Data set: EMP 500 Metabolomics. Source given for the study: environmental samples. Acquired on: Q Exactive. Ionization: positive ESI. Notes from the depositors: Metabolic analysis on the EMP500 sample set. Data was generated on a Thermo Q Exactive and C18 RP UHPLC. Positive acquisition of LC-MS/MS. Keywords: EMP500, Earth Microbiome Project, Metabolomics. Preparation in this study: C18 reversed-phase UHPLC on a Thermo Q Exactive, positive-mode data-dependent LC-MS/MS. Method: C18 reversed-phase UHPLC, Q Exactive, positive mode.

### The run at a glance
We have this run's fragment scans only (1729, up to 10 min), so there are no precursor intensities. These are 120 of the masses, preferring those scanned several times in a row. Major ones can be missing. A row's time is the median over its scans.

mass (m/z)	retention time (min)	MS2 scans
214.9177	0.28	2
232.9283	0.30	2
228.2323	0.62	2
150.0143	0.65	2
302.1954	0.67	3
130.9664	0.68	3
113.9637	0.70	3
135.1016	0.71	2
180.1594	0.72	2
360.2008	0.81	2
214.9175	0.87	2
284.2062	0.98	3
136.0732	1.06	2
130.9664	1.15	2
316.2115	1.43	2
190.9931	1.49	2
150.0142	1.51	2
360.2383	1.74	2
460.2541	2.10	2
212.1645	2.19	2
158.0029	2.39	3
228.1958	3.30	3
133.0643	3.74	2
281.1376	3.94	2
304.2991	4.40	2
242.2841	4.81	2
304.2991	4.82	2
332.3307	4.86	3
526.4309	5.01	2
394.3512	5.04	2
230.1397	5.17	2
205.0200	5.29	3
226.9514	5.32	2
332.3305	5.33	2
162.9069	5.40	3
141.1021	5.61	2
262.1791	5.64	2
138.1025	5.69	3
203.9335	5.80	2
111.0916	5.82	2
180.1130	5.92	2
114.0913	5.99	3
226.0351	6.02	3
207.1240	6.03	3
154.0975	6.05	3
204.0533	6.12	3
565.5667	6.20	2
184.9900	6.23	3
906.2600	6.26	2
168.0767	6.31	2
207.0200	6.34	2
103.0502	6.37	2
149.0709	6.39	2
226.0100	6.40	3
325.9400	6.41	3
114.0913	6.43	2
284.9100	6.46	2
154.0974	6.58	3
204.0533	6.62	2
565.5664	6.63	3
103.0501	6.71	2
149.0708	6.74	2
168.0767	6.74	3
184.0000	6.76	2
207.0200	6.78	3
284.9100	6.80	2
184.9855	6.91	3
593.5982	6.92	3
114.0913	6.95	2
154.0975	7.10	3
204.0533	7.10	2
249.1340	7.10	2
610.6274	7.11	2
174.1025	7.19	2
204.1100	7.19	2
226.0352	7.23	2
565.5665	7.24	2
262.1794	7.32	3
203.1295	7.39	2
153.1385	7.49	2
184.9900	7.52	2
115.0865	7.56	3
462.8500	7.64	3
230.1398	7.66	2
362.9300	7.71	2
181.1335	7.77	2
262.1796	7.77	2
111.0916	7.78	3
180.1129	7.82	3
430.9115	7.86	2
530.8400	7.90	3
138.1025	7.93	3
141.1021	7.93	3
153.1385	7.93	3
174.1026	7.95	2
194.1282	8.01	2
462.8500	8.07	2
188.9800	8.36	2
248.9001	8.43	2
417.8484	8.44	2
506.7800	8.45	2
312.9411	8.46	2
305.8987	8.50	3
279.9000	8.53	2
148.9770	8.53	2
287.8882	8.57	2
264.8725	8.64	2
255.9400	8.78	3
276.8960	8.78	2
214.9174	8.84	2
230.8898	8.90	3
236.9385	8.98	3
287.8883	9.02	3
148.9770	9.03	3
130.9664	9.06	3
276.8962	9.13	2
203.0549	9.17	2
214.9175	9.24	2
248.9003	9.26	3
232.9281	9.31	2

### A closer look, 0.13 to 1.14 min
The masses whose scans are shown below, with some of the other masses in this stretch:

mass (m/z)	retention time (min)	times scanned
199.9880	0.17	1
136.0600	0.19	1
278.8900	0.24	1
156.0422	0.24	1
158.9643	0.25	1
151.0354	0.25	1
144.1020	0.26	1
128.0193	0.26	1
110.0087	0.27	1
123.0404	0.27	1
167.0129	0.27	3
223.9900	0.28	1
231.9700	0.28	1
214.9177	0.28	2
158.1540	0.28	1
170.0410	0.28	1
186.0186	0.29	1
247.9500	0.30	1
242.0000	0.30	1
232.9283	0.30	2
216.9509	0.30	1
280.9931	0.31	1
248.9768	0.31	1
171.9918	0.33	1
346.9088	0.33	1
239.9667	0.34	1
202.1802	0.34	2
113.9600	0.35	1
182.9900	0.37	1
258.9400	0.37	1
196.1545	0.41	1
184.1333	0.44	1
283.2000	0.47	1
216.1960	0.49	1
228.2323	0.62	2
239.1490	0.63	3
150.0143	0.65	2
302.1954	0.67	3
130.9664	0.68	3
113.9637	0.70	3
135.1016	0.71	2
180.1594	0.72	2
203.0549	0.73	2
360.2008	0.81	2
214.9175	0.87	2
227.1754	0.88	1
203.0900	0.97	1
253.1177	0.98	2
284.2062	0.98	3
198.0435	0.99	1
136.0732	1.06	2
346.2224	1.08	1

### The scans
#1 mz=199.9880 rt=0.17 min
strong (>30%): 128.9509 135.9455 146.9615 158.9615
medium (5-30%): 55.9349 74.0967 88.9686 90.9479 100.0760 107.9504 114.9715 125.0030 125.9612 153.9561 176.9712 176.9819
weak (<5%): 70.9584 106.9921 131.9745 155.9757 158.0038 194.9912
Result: Likely inorganic or metal-containing ion. Confidence 0.80.

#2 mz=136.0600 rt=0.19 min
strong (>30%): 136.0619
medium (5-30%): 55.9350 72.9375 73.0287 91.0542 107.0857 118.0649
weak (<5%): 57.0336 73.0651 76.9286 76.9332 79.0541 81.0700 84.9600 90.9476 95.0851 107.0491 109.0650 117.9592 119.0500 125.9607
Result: Ion formula probably C4H10NO4+. This scan alone may not settle the call.

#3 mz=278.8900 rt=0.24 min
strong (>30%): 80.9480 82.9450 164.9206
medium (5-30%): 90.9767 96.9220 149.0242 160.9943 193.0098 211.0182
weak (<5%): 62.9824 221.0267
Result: Likely inorganic or metal-containing ion. Confidence 0.80.

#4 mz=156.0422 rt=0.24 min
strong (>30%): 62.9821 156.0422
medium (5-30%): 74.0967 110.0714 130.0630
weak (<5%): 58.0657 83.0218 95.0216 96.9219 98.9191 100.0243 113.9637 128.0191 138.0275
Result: Ion formula probably C3H11NO4P+. This scan alone may not settle the call.

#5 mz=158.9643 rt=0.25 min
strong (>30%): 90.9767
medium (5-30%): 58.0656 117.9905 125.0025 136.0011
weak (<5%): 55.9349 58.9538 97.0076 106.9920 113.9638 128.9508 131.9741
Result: Likely salt cluster ion. This scan alone may not settle the call. Confidence 0.78.

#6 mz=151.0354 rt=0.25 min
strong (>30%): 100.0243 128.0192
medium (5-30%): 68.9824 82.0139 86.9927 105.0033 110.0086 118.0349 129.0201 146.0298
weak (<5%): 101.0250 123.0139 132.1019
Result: Probably not a sample metabolite as such: magnesium adduct ion, MgC5H7N2O2+. Confidence 0.79.

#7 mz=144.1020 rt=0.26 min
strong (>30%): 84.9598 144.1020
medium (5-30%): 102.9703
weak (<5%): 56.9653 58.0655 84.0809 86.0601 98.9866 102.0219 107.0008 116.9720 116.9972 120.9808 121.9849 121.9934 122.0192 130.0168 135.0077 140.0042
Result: The ion is C7H14NO2+. This scan alone may not settle the call.

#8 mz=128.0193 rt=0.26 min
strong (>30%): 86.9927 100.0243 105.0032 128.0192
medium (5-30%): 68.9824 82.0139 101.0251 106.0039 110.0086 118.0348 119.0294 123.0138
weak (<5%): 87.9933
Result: Probably not a sample metabolite as such: magnesium adduct ion, MgC3H6NO3+. Confidence 0.73.

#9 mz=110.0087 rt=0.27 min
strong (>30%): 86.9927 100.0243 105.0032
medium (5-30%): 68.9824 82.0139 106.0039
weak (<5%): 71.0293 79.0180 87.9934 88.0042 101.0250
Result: Probably not a sample metabolite as such: magnesium adduct ion, MgC3H4NO2+. Confidence 0.96.

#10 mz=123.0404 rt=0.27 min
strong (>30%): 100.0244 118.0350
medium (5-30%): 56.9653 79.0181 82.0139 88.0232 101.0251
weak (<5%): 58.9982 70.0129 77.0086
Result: Probably not a sample metabolite as such: magnesium adduct ion, MgC4H7N2O+. Confidence 0.87.

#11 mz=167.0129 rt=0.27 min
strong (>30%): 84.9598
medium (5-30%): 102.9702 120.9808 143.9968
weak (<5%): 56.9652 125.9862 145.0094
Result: Likely inorganic or metal-containing ion. Confidence 0.80.

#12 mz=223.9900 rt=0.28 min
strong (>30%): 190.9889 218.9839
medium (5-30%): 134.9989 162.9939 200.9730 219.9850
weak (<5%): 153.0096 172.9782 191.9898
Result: Likely metal adduct ion. Confidence 0.58.

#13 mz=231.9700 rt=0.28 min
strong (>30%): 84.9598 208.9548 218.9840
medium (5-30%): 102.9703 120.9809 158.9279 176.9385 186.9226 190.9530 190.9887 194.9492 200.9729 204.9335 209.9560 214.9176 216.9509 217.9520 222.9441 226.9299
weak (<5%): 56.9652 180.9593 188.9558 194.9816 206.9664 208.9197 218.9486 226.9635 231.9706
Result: Likely inorganic or metal-containing ion. Confidence 0.80.

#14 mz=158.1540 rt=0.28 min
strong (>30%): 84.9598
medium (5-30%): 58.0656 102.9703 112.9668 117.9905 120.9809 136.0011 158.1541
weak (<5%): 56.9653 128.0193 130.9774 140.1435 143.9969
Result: Ion formula probably C9H20NO+. Some main peaks are unassigned, so the spectrum may be mixed.

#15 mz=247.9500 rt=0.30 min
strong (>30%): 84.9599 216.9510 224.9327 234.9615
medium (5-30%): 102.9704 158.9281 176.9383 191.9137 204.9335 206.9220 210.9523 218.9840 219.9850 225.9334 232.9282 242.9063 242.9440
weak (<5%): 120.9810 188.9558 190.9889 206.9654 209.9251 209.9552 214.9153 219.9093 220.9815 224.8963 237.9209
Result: Likely inorganic or metal-containing ion. Confidence 0.80.

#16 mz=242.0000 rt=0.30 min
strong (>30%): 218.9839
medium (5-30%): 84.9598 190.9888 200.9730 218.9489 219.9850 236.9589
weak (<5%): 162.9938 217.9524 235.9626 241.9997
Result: Likely inorganic or metal-containing ion. Confidence 0.80.

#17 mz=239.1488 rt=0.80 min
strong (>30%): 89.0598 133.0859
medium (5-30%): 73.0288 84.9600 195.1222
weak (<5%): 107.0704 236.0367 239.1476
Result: The ion is C10H23O6+. Confidence 1.00. Likely class: Organooxygen compounds. Possibly formed in the source.
Fragment ions:
239.1476 C10H23O6+ precursor
195.1222 C8H19O5+
133.0859 C6H13O3+
89.0598 C4H9O2+
73.0288 C3H5O2+

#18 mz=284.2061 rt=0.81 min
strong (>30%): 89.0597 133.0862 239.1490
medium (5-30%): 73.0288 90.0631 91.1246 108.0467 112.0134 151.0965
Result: Ion C12H30NO6+, likely [M+NH4]+ of C12H26O6; structure open. Confidence 0.91.
Structure candidates for C12H26O6 [M+NH4]+, most likely first:
0.54 3,6,9,12,15-Pentaoxaheptadecan-1-ol, CCOCCOCCOCCOCCOCCO
0.46 something else
Fragment ions:
239.1490 C10H23O6+
151.0965 C6H15O4+
133.0862 C6H13O3+
89.0597 C4H9O2+
73.0288 C3H5O2+

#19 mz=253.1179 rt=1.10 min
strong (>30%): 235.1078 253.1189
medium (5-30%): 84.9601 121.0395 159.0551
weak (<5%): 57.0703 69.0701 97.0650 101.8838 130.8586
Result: Ion formula probably C12H17N2O4+. This ion alone may not settle the call. Confidence 0.70.
Fragment ions:
253.1189 C12H17N2O4+ precursor
235.1078 C12H15N2O3+
159.0551 C9H7N2O+
121.0395 C6H5N2O+
57.0703 C4H9+

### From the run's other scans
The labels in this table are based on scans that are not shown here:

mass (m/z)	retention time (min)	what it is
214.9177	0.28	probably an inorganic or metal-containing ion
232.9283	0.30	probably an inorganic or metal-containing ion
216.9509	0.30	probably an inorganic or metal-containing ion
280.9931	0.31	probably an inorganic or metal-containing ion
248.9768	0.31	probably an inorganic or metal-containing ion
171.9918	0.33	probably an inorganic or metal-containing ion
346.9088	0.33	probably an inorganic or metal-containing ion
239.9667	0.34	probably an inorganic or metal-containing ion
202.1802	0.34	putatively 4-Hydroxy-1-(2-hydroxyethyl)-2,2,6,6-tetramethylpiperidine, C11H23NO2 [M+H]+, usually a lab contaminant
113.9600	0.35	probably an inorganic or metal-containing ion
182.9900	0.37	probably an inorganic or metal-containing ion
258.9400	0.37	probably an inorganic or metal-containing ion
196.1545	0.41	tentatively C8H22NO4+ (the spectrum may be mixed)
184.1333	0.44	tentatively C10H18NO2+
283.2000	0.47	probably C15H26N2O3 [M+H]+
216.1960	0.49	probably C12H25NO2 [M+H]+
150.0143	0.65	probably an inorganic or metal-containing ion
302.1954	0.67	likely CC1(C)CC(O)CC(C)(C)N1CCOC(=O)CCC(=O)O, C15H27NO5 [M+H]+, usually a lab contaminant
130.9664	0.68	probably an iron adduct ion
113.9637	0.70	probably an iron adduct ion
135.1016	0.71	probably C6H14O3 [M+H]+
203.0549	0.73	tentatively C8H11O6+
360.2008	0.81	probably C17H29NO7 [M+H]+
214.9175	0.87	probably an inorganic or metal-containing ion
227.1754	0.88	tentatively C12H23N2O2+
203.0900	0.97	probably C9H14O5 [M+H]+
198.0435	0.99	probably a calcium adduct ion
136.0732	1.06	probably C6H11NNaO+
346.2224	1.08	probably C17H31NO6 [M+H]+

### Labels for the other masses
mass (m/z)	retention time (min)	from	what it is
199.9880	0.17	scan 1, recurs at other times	probably an inorganic or metal-containing ion (perhaps background, or a peak's tail)
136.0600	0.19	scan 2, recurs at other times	tentatively C4H10NO4+ (perhaps background, or a peak's tail)
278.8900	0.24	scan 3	probably an inorganic or metal-containing ion
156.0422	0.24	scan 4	tentatively C3H11NO4P+
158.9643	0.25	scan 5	probably a salt cluster ion
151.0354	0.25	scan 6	probably a magnesium adduct ion
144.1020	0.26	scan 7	probably C7H14NO2+
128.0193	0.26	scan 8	probably a magnesium adduct ion
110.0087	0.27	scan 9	probably a magnesium adduct ion
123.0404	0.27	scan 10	probably a magnesium adduct ion
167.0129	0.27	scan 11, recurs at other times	probably an inorganic or metal-containing ion (perhaps background, or a peak's tail)
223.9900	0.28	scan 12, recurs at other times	probably a metal adduct ion (perhaps background, or a peak's tail)
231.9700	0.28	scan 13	probably an inorganic or metal-containing ion
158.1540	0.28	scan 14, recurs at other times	tentatively C9H20NO+ (the spectrum may be mixed) (perhaps background, or a peak's tail)
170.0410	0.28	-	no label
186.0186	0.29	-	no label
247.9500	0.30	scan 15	probably an inorganic or metal-containing ion
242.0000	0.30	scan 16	probably an inorganic or metal-containing ion
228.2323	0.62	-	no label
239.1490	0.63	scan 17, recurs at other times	C10H23O6+ (perhaps background, or a peak's tail)
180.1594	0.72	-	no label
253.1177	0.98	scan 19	tentatively C12H17N2O4+
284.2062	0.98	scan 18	probably C12H26O6 [M+NH4]+